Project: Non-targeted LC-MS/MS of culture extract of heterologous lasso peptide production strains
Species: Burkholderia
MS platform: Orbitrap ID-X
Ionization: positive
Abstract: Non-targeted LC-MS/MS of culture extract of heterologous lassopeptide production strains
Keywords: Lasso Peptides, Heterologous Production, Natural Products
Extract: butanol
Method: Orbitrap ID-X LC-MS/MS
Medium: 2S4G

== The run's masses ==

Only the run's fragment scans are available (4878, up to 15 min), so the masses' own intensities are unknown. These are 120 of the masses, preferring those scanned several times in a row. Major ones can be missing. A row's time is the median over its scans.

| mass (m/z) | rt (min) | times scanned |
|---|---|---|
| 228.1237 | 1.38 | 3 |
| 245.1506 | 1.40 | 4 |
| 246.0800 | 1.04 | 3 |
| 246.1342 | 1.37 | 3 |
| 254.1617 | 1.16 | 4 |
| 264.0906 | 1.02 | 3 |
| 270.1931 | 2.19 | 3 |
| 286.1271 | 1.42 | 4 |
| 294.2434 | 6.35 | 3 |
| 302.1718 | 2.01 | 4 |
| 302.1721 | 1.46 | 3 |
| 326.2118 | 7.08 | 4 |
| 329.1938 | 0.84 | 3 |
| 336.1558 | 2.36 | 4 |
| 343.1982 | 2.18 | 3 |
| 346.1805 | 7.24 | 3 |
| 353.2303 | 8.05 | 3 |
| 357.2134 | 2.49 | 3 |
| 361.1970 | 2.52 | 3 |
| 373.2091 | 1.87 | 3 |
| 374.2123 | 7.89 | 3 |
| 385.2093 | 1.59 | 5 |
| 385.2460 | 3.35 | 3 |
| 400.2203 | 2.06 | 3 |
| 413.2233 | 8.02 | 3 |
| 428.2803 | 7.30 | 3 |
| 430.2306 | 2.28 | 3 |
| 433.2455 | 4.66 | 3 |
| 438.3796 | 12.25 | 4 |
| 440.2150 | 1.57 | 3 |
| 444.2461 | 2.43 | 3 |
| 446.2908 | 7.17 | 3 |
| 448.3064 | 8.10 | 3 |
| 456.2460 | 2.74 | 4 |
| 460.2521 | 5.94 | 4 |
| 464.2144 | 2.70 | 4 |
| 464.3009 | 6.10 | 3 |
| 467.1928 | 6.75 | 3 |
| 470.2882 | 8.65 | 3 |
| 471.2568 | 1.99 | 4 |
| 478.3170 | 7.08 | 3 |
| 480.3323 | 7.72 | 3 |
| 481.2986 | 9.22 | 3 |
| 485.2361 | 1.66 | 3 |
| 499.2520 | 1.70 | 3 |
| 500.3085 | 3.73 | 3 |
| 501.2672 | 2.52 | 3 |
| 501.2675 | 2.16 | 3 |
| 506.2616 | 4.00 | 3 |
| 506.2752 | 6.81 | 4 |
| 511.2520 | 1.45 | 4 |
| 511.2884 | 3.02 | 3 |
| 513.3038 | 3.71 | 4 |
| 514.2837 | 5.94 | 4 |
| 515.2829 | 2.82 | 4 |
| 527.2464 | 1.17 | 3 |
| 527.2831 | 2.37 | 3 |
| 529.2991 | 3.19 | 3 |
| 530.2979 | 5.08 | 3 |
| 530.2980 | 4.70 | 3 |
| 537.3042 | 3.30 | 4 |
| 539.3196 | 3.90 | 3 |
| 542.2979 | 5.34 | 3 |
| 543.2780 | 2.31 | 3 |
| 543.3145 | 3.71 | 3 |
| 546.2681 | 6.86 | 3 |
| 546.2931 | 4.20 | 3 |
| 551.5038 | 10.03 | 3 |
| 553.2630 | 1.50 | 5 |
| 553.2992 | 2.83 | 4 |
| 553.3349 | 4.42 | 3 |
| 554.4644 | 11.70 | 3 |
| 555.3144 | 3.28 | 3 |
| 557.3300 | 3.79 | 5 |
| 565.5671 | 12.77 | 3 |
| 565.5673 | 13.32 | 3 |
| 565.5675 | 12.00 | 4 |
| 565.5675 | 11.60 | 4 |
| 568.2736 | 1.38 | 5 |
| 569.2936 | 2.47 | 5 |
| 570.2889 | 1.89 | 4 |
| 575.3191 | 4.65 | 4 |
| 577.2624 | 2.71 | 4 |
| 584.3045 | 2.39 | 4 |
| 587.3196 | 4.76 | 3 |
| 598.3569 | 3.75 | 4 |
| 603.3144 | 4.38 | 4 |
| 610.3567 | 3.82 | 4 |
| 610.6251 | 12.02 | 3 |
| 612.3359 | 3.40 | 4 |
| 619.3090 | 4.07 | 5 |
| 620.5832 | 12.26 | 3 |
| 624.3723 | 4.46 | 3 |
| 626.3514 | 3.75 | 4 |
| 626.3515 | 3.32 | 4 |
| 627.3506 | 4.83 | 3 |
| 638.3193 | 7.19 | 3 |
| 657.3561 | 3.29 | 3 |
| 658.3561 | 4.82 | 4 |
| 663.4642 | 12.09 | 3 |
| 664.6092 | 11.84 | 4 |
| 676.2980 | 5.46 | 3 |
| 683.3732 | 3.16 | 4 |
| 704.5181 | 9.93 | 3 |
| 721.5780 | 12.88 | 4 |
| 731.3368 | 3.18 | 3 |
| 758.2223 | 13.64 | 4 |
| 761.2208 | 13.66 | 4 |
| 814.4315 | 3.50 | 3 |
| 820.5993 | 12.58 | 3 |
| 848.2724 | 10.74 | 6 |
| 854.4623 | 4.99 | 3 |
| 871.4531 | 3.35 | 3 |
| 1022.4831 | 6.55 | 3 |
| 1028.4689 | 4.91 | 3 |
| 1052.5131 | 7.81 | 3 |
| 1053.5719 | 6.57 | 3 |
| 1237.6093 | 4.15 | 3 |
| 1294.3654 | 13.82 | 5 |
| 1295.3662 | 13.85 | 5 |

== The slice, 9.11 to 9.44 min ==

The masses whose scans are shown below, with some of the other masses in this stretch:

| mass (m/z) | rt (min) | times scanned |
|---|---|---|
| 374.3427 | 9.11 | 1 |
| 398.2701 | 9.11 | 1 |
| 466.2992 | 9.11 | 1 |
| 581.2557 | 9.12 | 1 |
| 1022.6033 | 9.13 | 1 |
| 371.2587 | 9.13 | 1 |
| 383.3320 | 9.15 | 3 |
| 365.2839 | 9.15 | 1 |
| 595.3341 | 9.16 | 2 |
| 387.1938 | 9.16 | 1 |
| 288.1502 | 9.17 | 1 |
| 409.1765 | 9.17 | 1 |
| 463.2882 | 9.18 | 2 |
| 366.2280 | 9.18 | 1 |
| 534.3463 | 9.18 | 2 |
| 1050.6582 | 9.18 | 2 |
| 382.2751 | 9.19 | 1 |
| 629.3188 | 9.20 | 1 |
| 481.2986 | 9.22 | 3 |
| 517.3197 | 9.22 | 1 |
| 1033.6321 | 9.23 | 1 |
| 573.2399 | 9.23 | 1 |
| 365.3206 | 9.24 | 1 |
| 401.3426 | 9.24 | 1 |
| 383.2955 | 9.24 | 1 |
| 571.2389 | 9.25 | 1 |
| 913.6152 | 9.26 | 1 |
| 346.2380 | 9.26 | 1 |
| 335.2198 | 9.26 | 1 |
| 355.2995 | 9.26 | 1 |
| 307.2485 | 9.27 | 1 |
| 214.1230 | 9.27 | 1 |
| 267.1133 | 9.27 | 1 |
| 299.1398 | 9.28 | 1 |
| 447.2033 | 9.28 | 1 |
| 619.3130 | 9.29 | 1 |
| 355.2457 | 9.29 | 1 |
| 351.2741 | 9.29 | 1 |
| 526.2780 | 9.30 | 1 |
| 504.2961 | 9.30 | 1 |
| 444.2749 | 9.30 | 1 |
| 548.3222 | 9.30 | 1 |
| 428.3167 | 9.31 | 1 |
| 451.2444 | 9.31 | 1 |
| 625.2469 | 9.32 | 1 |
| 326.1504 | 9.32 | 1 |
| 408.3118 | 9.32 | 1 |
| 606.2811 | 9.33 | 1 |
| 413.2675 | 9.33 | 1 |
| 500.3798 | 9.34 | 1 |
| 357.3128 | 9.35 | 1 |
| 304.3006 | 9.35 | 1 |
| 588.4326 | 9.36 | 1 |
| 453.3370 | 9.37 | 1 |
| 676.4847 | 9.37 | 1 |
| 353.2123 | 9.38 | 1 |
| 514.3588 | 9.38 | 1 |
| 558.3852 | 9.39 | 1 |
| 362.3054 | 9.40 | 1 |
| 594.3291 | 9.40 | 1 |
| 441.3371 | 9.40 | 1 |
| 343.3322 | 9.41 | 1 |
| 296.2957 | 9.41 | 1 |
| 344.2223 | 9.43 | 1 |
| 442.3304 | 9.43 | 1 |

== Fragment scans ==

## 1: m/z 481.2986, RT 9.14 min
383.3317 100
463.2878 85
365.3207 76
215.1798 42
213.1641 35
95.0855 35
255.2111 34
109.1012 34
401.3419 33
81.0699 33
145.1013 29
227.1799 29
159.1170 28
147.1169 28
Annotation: The ion is C27H45O5S+. Estimated probability 0.97. Likely class: Steroids and steroid derivatives.
Annotated peaks:
  m/z 81.0699 C6H9+
  m/z 95.0855 C7H11+
  m/z 109.1012 C8H13+
  m/z 145.1013 C11H13+
  m/z 147.1169 C11H15+
  m/z 159.1170 C12H15+
  m/z 213.1641 C16H21+
  m/z 215.1798 C16H23+
  m/z 227.1799 C17H23+
  m/z 255.2111 C19H27+
  m/z 383.3317 C27H43O+ loss of H2O4S
  m/z 401.3419 C27H45O2+ loss of SO3
  m/z 463.2878 C27H43O4S+ loss of H2O

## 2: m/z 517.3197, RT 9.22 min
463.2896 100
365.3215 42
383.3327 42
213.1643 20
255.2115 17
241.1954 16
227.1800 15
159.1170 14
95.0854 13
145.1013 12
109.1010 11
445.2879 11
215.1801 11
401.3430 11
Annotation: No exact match. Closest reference: 5beta-Cholestane-3alpha,7alpha,12alpha,26-tetrol, CC(CO)CCCC(C)C1CCC2C3C(O)CC4CC(O)CCC4(C)C3CC(O)C12C ([M+H]+ 437.3625), shifted by +79.9568 (+O3S). Likely C27H48O7S, observed as [M+H]+. The scaffold is a hypothesis.
Annotated peaks:
  m/z 95.0854 C7H11+
  m/z 109.1010 C8H13+
  m/z 145.1013 C11H13+
  m/z 159.1170 C12H15+
  m/z 213.1643 C16H21+
  m/z 215.1801 C16H23+
  m/z 227.1800 C17H23+
  m/z 241.1954 C18H25+
  m/z 255.2115 C19H27+
  m/z 463.2896 C27H43O4S+ loss of 3 H2O

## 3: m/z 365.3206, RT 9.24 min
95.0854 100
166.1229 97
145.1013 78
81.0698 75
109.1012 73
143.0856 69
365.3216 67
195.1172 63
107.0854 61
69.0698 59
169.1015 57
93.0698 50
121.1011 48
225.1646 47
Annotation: The ion is C27H41+. Estimated probability 0.99. Likely class: Steroids and steroid derivatives.
Annotated peaks:
  m/z 69.0698 C5H9+
  m/z 81.0698 C6H9+
  m/z 93.0698 C7H9+
  m/z 95.0854 C7H11+
  m/z 107.0854 C8H11+
  m/z 109.1012 C8H13+
  m/z 121.1011 C9H13+
  m/z 143.0856 C11H11+
  m/z 145.1013 C11H13+
  m/z 169.1015 C13H13+ loss of C14H28
  m/z 195.1172 C15H15+ loss of C12H26
  m/z 225.1646 C17H21+ loss of C10H20
  m/z 365.3216 precursor

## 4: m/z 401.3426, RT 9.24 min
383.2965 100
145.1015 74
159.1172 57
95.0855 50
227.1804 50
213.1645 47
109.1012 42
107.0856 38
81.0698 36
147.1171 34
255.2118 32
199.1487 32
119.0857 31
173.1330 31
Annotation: The ion is C27H45O2+. Estimated probability 0.94. Likely class: Steroids and steroid derivatives.
Annotated peaks:
  m/z 81.0698 C6H9+
  m/z 95.0855 C7H11+
  m/z 107.0856 C8H11+
  m/z 109.1012 C8H13+
  m/z 119.0857 C9H11+
  m/z 145.1015 C11H13+
  m/z 147.1171 C11H15+
  m/z 159.1172 C12H15+
  m/z 173.1330 C13H17+
  m/z 199.1487 C15H19+
  m/z 213.1645 C16H21+ loss of C11H24O2
  m/z 227.1804 C17H23+ loss of C10H22O2
  m/z 255.2118 C19H27+ loss of C8H18O2

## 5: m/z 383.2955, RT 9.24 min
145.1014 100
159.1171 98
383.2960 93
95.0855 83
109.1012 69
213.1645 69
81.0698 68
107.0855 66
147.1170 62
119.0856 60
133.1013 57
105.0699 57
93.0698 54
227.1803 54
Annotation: The ion is C26H39O2+. Estimated probability 1.00. Likely class: Steroids and steroid derivatives.
Annotated peaks:
  m/z 81.0698 C6H9+
  m/z 93.0698 C7H9+
  m/z 95.0855 C7H11+
  m/z 105.0699 C8H9+
  m/z 107.0855 C8H11+
  m/z 109.1012 C8H13+
  m/z 119.0856 C9H11+
  m/z 133.1013 C10H13+
  m/z 145.1014 C11H13+
  m/z 147.1170 C11H15+
  m/z 159.1171 C12H15+
  m/z 213.1645 C16H21+ loss of C10H18O2
  m/z 227.1803 C17H23+ loss of C9H16O2
  m/z 383.2960 precursor

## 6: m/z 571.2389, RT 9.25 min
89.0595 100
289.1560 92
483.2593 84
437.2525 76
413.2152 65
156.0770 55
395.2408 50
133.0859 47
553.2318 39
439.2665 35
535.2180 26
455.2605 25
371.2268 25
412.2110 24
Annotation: Losses from the precursor: 2 H2O to 535.2180. Low-mass fragments fit 156.0770 C6H10N3O2+, 133.0859 C6H13O3+, 89.0595 C4H9O2+. No formula scored well. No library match.

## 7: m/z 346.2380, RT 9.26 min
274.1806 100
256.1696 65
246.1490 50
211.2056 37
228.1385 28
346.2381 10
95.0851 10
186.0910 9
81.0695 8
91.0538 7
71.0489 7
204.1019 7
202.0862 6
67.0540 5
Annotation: The ion is C21H32NO3+. Estimated probability 0.99.
Annotated peaks:
  m/z 67.0540 C5H7+
  m/z 71.0489 C4H7O+
  m/z 81.0695 C6H9+
  m/z 91.0538 C7H7+
  m/z 95.0851 C7H11+
  m/z 186.0910 C12H12NO+ loss of C9H20O2
  m/z 202.0862 C12H12NO2+ loss of C9H20O
  m/z 204.1019 C12H14NO2+ loss of C9H18O
  m/z 211.2056 C14H27O+ loss of C7H5NO2
  m/z 228.1385 C15H18NO+ loss of C6H14O2
  m/z 246.1490 C15H20NO2+ loss of C6H12O
  m/z 256.1696 C17H22NO+ loss of C4H10O2
  m/z 274.1806 C17H24NO2+ loss of C4H8O
  m/z 346.2381 precursor

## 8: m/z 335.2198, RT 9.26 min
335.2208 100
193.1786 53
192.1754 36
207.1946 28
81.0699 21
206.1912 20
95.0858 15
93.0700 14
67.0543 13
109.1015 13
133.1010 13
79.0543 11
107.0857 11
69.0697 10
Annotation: Low-mass fragments fit 133.1010 C10H13+, 109.1015 C8H13+, 107.0857 C8H11+, 95.0858 C7H11+, 93.0700 C7H9+, 81.0699 C6H9+, 79.0543 C6H7+, 69.0697 C5H9+, 67.0543 C5H7+. No formula scored well. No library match.

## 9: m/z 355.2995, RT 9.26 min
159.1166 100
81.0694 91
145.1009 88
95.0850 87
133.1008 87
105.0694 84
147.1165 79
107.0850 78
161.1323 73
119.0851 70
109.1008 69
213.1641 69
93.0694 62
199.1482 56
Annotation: The ion is C25H39O+. Estimated probability 0.99.
Annotated peaks:
  m/z 81.0694 C6H9+
  m/z 93.0694 C7H9+
  m/z 95.0850 C7H11+
  m/z 105.0694 C8H9+
  m/z 107.0850 C8H11+
  m/z 109.1008 C8H13+
  m/z 119.0851 C9H11+
  m/z 133.1008 C10H13+
  m/z 145.1009 C11H13+
  m/z 147.1165 C11H15+
  m/z 159.1166 C12H15+ loss of C13H24O
  m/z 161.1323 C12H17+ loss of C13H22O
  m/z 199.1482 C15H19+ loss of C10H20O
  m/z 213.1641 C16H21+ loss of C9H18O

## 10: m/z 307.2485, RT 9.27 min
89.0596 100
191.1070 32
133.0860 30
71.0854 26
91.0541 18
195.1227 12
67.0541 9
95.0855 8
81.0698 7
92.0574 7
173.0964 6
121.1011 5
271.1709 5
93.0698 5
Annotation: Ion C16H35O5+, likely [M+H]+ of C16H34O5; structure open. Estimated probability 0.94.
Structure candidates for C16H34O5 [M+H]+, most likely first:
  CCCCCCCCOCCOCCOCCOCCO, p=0.42
  none of these, p=0.58
Annotated peaks:
  m/z 67.0541 C5H7+
  m/z 71.0854 C5H11+
  m/z 81.0698 C6H9+
  m/z 89.0596 C4H9O2+
  m/z 91.0541 C7H7+
  m/z 93.0698 C7H9+
  m/z 95.0855 C7H11+
  m/z 121.1011 C9H13+
  m/z 133.0860 C6H13O3+ loss of C10H22O2
  m/z 195.1227 C8H19O5+ loss of C8H16

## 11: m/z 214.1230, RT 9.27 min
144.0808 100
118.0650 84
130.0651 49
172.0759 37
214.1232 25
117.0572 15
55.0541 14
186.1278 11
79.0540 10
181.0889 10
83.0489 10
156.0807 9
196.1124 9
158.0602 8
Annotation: The ion is C14H16NO+. Estimated probability 1.00. Likely class: Indoles and derivatives.
Annotated peaks:
  m/z 55.0541 C4H7+ loss of C10H9NO
  m/z 79.0540 C6H7+ loss of C8H9NO
  m/z 83.0489 C5H7O+ loss of C9H9N
  m/z 117.0572 C8H7N+•
  m/z 118.0650 C8H8N+ loss of C6H8O
  m/z 130.0651 C9H8N+ loss of C5H8O
  m/z 144.0808 C10H10N+ loss of C4H6O
  m/z 156.0807 C11H10N+ loss of C3H6O
  m/z 158.0602 C10H8NO+ loss of C4H8
  m/z 172.0759 C11H10NO+ loss of C3H6
  m/z 181.0889 C13H11N+•
  m/z 186.1278 C13H16N+ loss of CO
  m/z 196.1124 C14H14N+ loss of H2O
  m/z 214.1232 precursor

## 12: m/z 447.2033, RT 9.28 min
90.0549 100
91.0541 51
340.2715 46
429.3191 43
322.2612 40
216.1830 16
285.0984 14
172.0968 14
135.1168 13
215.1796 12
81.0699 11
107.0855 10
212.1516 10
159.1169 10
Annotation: Low-mass fragments fit 172.0968 C8H14NO3+, 159.1169 C12H15+, 135.1168 C10H15+, 107.0855 C8H11+, 91.0541 C7H7+, 90.0549 C3H8NO2+, 81.0699 C6H9+. No formula scored well. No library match.

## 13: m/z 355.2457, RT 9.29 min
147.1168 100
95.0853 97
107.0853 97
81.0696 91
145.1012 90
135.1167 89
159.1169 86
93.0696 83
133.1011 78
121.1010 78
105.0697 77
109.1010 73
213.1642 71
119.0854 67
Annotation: Low-mass fragments fit 159.1169 C12H15+, 147.1168 C11H15+, 145.1012 C11H13+, 135.1167 C10H15+, 133.1011 C10H13+, 121.1010 C9H13+, 119.0854 C9H11+, 109.1010 C8H13+, 107.0853 C8H11+, 105.0697 C8H9+, 95.0853 C7H11+, 93.0696 C7H9+, 81.0696 C6H9+. No formula scored well. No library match.

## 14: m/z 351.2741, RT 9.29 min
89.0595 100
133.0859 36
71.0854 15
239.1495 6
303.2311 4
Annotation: Ion C18H39O6+, likely [M+H]+ of C18H38O6; structure open. Estimated probability 0.99. Likely class: Organooxygen compounds.
Structure candidates for C18H38O6 [M+H]+, most likely first:
  3,6,9,12,15-Pentaoxatricosan-1-ol, CCCCCCCCOCCOCCOCCOCCOCCO, p=0.50
  CCCCCC(CC)OCCOCCOCCOCCOCCO, p=0.04
  none of these, p=0.46
Annotated peaks:
  m/z 71.0854 C5H11+
  m/z 89.0595 C4H9O2+
  m/z 133.0859 C6H13O3+
  m/z 239.1495 C10H23O6+ loss of C8H16

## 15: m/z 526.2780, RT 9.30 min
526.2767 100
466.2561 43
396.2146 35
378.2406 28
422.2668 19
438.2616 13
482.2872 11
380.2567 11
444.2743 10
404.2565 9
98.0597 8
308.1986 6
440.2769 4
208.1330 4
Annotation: Tentatively Spliceostatin B, C=C1CC(C=CC(C)=CCC2OC(C)C(NC(=O)C=CC(C)OC(C)=O)CC2C)OC(CC(=O)O)C1 or a related isomer (C28H41NO7, [M+Na]+). Estimated probability 0.50.
Structure candidates for C28H41NO7 [M+Na]+, most likely first:
  Spliceostatin B, C=C1CC(C=CC(C)=CCC2OC(C)C(NC(=O)C=CC(C)OC(C)=O)CC2C)OC(CC(=O)O)C1, p=0.12
  CC(=O)OC(C)C=CC(=O)NC1CC(C)C(CC=C(C)C=CC2OC3(CC3)CC3(CO3)C2O)OC1C, p=0.06
  CC(=O)OC(C)C=CC(=O)NC1CC(C)C(CC=C(C)C=CC2CC3(CO3)CC(CC=O)O2)OC1C, p=0.04
  none of these, p=0.78
Annotated peaks:
  m/z 98.0597 C5H8NO+
  m/z 208.1330 C12H18NO2+
  m/z 308.1986 C19H27NNaO+
  m/z 378.2406 C23H33NNaO2+ loss of C5H8O5
  m/z 380.2567 C23H35NNaO2+ loss of C5H6O5
  m/z 396.2146 C22H31NNaO4+ loss of C6H10O3
  m/z 404.2565 C25H35NNaO2+ loss of C3H6O5
  m/z 422.2668 C25H37NNaO3+ loss of C3H4O4
  m/z 438.2616 C25H37NNaO4+ loss of C3H4O3
  m/z 440.2769 C25H39NNaO4+ loss of C3H2O3
  m/z 444.2743 C26H38NO5+ loss of C2H3NaO2
  m/z 466.2561 C26H37NNaO5+ loss of C2H4O2
  m/z 482.2872 C27H41NNaO5+ loss of CO2
  m/z 526.2767 precursor

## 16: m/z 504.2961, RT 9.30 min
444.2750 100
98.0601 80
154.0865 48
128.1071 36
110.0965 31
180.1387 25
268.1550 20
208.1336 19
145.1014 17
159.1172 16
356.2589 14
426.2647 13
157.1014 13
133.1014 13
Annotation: Appears at about the same time as scan 15, and the two masses fit one molecule, C28H41NO7, as [M+Na]+ there and [M+H]+ here. The ion is then C28H42NO7+.
Structure candidates, most likely first:
  CC(=O)OC(C)C=CC(=O)NC1CC(C)C(CC=C(C)C=CC2OC3(CC3)CC3(CO3)C2O)OC1C as [M+H]+, p=0.18
  Spliceostatin B, C=C1CC(C=CC(C)=CCC2OC(C)C(NC(=O)C=CC(C)OC(C)=O)CC2C)OC(CC(=O)O)C1 as [M+H]+, p=0.09
  COC1(C)CC2(CO2)C(O)C(C=CC(C)=CCC2OC(C)C(NC(=O)C=CC(C)OC(C)=O)CC2C)O1 as [M+H-H2O]+, p=0.03
  none of these, p=0.70
Annotated peaks:
  m/z 98.0601 C5H8NO+
  m/z 110.0965 C7H12N+
  m/z 128.1071 C7H14NO+
  m/z 133.1014 C10H13+
  m/z 145.1014 C11H13+
  m/z 154.0865 C8H12NO2+
  m/z 157.1014 C12H13+
  m/z 159.1172 C12H15+
  m/z 180.1387 C11H18NO+
  m/z 208.1336 C12H18NO2+
  m/z 268.1550 C14H22NO4+
  m/z 356.2589 C23H34NO2+ loss of C5H8O5
  m/z 426.2647 C26H36NO4+ loss of C2H6O3
  m/z 444.2750 C26H38NO5+ loss of C2H4O2

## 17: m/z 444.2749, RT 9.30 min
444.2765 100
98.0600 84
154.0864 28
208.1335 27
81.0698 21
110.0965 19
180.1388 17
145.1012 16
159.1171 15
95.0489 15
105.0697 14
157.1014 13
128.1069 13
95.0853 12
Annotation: The ion is C26H38NO5+. Estimated probability 0.99.
Annotated peaks:
  m/z 81.0698 C6H9+
  m/z 95.0489 C6H7O+
  m/z 95.0853 C7H11+
  m/z 98.0600 C5H8NO+
  m/z 105.0697 C8H9+
  m/z 110.0965 C7H12N+
  m/z 128.1069 C7H14NO+
  m/z 145.1012 C11H13+
  m/z 154.0864 C8H12NO2+
  m/z 157.1014 C12H13+
  m/z 159.1171 C12H15+
  m/z 180.1388 C11H18NO+
  m/z 208.1335 C12H18NO2+
  m/z 444.2765 precursor

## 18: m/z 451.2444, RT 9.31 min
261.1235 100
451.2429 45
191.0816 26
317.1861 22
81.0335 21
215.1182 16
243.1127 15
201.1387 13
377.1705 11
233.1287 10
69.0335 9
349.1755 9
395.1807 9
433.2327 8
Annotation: The ion is C23H35N2O7+. Estimated probability 0.98.
Annotated peaks:
  m/z 69.0335 C4H5O+
  m/z 81.0335 C5H5O+
  m/z 191.0816 C10H11N2O2+
  m/z 201.1387 C13H17N2+
  m/z 215.1182 C13H15N2O+
  m/z 233.1287 C13H17N2O2+
  m/z 243.1127 C14H15N2O2+
  m/z 261.1235 C14H17N2O3+ loss of C9H18O4
  m/z 317.1861 C18H25N2O3+ loss of C5H10O4
  m/z 349.1755 C18H25N2O5+ loss of C5H10O2
  m/z 377.1705 C19H25N2O6+ loss of C4H10O
  m/z 395.1807 C19H27N2O7+ loss of C4H8
  m/z 433.2327 C23H33N2O6+ loss of H2O
  m/z 451.2429 precursor

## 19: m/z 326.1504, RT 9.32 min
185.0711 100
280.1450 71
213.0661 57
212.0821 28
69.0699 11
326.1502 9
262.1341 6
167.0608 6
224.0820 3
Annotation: Ion C18H20N3O3+, likely [M+H]+ of C18H19N3O3; structure open. Estimated probability 0.99.
Annotated peaks:
  m/z 69.0699 C5H9+
  m/z 167.0608 C11H7N2+ loss of C7H13NO3
  m/z 185.0711 C11H9N2O+ loss of C7H11NO2
  m/z 212.0821 C12H10N3O+ loss of C6H10O2
  m/z 213.0661 C12H9N2O2+ loss of C6H11NO
  m/z 262.1341 C17H16N3+ loss of CH2O2 + H2O
  m/z 280.1450 C17H18N3O+ loss of CH2O2
  m/z 326.1502 precursor

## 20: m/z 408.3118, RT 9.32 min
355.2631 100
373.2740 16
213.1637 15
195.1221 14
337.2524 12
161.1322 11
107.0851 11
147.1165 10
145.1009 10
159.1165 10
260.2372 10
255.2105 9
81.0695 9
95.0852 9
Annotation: Tentatively 7alpha-hydroxy-3-oxo-5beta-cholan-24-oate, CC(CCC(=O)O)C1CCC2C3C(O)CC4CC(=O)CCC4(C)C3CCC12C or a related isomer (C24H38O4, [M+NH4]+). Estimated probability 0.66. Likely class: Steroids and steroid derivatives.
Annotated peaks:
  m/z 81.0695 C6H9+
  m/z 95.0852 C7H11+
  m/z 107.0851 C8H11+
  m/z 145.1009 C11H13+
  m/z 147.1165 C11H15+
  m/z 159.1165 C12H15+
  m/z 161.1322 C12H17+
  m/z 213.1637 C16H21+
  m/z 260.2372 C18H30N+ loss of C6H12O4
  m/z 337.2524 C24H33O+
  m/z 355.2631 C24H35O2+ loss of 2 H2O + NH3
  m/z 373.2740 C24H37O3+ loss of H2O + NH3

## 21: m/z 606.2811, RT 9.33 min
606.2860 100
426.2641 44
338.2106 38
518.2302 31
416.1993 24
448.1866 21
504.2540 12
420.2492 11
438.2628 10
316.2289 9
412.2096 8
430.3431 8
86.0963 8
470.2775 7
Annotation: Low-mass fragments fit 86.0963 C5H12N+. No formula scored well. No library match.

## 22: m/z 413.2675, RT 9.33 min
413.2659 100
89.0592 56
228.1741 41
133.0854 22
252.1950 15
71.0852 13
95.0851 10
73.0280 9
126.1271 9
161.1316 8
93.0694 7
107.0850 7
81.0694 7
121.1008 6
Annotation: Comes out with scan 20, and together they fit one molecule, C24H38O4, as [M+NH4]+ there and [M+Na]+ here. That would make the ion C24H38NaO4+.
Annotated peaks:
  m/z 71.0852 C5H11+
  m/z 73.0280 C3H5O2+
  m/z 81.0694 C6H9+
  m/z 93.0694 C7H9+
  m/z 95.0851 C7H11+
  m/z 107.0850 C8H11+
  m/z 121.1008 C9H13+
  m/z 413.2659 precursor

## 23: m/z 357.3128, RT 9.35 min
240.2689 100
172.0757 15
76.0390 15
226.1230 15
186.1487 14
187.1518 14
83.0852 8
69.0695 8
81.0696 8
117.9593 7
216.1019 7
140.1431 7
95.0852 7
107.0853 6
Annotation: Low-mass fragments fit 140.1431 C9H18N+, 107.0853 C8H11+, 95.0852 C7H11+, 83.0852 C6H11+, 81.0696 C6H9+, 76.0390 C2H6NO2+, 69.0695 C5H9+. Ranked ion formulas (unconfirmed): C20H41N2O3+, score 0.11. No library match.

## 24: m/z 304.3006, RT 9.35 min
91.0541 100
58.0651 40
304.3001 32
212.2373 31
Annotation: Benzododecinium, CCCCCCCCCCCC[N+](C)(C)Cc1ccccc1 or a close isomer (C21H38N, [M]+). Estimated probability 0.97. Likely class: Benzene and substituted derivatives.
Annotated peaks:
  m/z 58.0651 C3H8N+
  m/z 91.0541 C7H7+
  m/z 212.2373 C14H30N+ loss of C7H8
  m/z 304.3001 precursor

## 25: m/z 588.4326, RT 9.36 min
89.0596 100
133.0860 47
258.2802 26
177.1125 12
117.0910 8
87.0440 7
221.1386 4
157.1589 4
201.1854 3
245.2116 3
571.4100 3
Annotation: The ion is C28H62NO11+. Estimated probability 0.97. Likely class: Organooxygen compounds.
Annotated peaks:
  m/z 87.0440 C4H7O2+
  m/z 89.0596 C4H9O2+
  m/z 117.0910 C6H13O2+
  m/z 133.0860 C6H13O3+
  m/z 177.1125 C8H17O4+
  m/z 258.2802 C16H36NO+

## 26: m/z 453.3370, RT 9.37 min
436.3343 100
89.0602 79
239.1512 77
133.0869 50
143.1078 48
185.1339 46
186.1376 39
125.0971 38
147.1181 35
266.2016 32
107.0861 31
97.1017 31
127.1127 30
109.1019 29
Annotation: The ion is C30H45O3+.

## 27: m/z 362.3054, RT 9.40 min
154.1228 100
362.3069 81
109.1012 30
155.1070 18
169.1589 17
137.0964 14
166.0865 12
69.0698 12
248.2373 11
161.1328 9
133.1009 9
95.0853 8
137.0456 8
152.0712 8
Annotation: The ion is C23H40NO2+. Estimated probability 0.91.
Annotated peaks:
  m/z 69.0698 C5H9+
  m/z 95.0853 C7H11+
  m/z 109.1012 C8H13+
  m/z 133.1009 C10H13+
  m/z 137.0964 C9H13O+
  m/z 152.0712 C8H10NO2+
  m/z 154.1228 C9H16NO+
  m/z 155.1070 C9H15O2+
  m/z 161.1328 C12H17+
  m/z 166.0865 C9H12NO2+ loss of C14H28
  m/z 169.1589 C11H21O+ loss of C12H19NO
  m/z 248.2373 C17H30N+ loss of C6H10O2
  m/z 362.3069 precursor

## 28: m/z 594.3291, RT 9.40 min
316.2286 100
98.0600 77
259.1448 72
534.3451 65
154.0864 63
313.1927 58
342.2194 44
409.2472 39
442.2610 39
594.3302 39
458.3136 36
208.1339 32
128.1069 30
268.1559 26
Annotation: Low-mass fragments fit 154.0864 C8H12NO2+, 128.1069 C7H14NO+, 98.0600 C5H8NO+. No formula scored well. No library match.

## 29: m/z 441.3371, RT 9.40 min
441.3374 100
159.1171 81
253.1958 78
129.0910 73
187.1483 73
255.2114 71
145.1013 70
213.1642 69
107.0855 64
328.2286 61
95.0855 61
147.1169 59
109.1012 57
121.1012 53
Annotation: The ion is C29H45O3+. Estimated probability 0.99.
Annotated peaks:
  m/z 95.0855 C7H11+
  m/z 107.0855 C8H11+
  m/z 109.1012 C8H13+
  m/z 121.1012 C9H13+
  m/z 129.0910 C7H13O2+
  m/z 145.1013 C11H13+
  m/z 147.1169 C11H15+
  m/z 159.1171 C12H15+
  m/z 187.1483 C14H19+
  m/z 213.1642 C16H21+
  m/z 253.1958 C19H25+ loss of C10H20O3
  m/z 255.2114 C19H27+ loss of C10H18O3
  m/z 441.3374 precursor

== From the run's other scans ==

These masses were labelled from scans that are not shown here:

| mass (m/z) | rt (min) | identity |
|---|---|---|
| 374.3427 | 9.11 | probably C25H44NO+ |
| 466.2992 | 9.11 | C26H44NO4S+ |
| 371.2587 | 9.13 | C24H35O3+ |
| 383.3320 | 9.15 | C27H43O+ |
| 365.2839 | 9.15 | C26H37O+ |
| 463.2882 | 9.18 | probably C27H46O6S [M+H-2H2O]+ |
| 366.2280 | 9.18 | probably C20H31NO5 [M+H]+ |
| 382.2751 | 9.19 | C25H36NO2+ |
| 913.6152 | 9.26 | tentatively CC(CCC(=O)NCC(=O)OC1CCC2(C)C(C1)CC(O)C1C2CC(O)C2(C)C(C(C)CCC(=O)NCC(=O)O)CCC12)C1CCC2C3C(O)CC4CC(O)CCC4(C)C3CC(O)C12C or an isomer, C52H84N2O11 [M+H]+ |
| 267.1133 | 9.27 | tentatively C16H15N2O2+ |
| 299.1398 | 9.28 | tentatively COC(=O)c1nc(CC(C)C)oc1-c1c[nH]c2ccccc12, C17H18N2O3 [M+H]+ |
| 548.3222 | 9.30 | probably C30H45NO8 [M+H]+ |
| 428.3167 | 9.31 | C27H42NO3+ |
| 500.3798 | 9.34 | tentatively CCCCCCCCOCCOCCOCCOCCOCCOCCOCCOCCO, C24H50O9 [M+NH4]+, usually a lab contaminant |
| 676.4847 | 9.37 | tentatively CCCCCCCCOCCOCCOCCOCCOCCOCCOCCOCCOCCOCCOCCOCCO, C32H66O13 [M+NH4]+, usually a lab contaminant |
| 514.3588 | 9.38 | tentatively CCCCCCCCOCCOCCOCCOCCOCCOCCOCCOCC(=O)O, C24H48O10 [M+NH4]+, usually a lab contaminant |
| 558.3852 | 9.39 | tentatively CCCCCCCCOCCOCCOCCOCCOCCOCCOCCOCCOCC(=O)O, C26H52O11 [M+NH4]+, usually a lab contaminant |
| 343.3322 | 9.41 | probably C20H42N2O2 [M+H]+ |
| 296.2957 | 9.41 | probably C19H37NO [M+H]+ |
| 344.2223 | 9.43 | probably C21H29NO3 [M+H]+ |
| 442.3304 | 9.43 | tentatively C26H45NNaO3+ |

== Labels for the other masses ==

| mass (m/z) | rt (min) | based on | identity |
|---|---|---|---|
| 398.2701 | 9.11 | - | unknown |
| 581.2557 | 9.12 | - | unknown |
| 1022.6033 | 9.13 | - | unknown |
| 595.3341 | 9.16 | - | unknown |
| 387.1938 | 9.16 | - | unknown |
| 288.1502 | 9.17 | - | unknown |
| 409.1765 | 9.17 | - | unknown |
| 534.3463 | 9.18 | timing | probably [M+NH4]+ of the molecule that gives 517.3197 (C27H48O7S) |
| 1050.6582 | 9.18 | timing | probably [2M+NH4]+ of the molecule that gives 517.3197 (C27H48O7S) |
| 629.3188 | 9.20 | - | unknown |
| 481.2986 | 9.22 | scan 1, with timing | probably [M+H-2H2O]+ of the molecule that gives 517.3197 (C27H48O7S) |
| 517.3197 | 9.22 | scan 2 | probably C27H48O7S [M+H]+ |
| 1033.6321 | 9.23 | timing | probably [2M+H]+ of the molecule that gives 517.3197 (C27H48O7S) |
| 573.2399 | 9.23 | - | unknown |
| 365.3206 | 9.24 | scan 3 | C27H41+ |
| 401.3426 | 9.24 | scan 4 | C27H45O2+ |
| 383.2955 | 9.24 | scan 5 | C26H39O2+ |
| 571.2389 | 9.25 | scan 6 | unknown |
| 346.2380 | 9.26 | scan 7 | C21H32NO3+ |
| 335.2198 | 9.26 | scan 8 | unknown |
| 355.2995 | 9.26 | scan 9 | C25H39O+ |
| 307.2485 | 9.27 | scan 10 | probably C16H34O5 [M+H]+ |
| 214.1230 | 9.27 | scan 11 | C14H16NO+ |
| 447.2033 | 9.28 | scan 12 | unknown |
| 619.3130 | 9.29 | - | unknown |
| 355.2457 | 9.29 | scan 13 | unknown |
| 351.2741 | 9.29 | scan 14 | probably C18H38O6 [M+H]+ |
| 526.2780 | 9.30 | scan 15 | tentatively Spliceostatin B or an isomer, C28H41NO7 [M+Na]+ |
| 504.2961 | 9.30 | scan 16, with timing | probably [M+H]+ of the molecule that gives 526.2780 (tentatively Spliceostatin B or an isomer) |
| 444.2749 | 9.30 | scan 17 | C26H38NO5+ |
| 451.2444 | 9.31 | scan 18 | C23H35N2O7+ |
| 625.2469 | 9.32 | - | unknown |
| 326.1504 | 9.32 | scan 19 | probably C18H19N3O3 [M+H]+ |
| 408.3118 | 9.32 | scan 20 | tentatively 7alpha-hydroxy-3-oxo-5beta-cholan-24-oate or an isomer, C24H38O4 [M+NH4]+ |
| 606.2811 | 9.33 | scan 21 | unknown |
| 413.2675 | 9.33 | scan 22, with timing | probably [M+Na]+ of the molecule that gives 408.3118 (tentatively 7alpha-hydroxy-3-oxo-5beta-cholan-24-oate or an isomer) |
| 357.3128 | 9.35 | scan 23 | unknown |
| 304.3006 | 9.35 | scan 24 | Benzododecinium or an isomer, C21H38N [M]+, usually a lab contaminant |
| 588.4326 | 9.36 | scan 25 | C28H62NO11+ |
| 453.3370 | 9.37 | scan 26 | probably C30H45O3+ |
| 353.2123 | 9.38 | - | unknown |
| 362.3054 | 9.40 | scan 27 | C23H40NO2+ |
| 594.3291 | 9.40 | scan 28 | unknown |
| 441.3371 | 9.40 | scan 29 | C29H45O3+ |

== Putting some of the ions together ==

- At 9.22 min, 5 masses probably come from one molecule, C27H48O7S: 517.3197 [M+H]+, 534.3463 [M+NH4]+, 481.2986 [M+H-2H2O]+, 1033.6321 [2M+H]+ and 1050.6582 [2M+NH4]+.
- At 9.30 min, 2 masses probably come from one molecule, tentatively Spliceostatin B or an isomer (C28H41NO7): 526.2780 [M+Na]+ and 504.2961 [M+H]+.
- At 9.32 min, 2 masses probably come from one molecule, tentatively 7alpha-hydroxy-3-oxo-5beta-cholan-24-oate or an isomer (C24H38O4): 408.3118 [M+NH4]+ and 413.2675 [M+Na]+.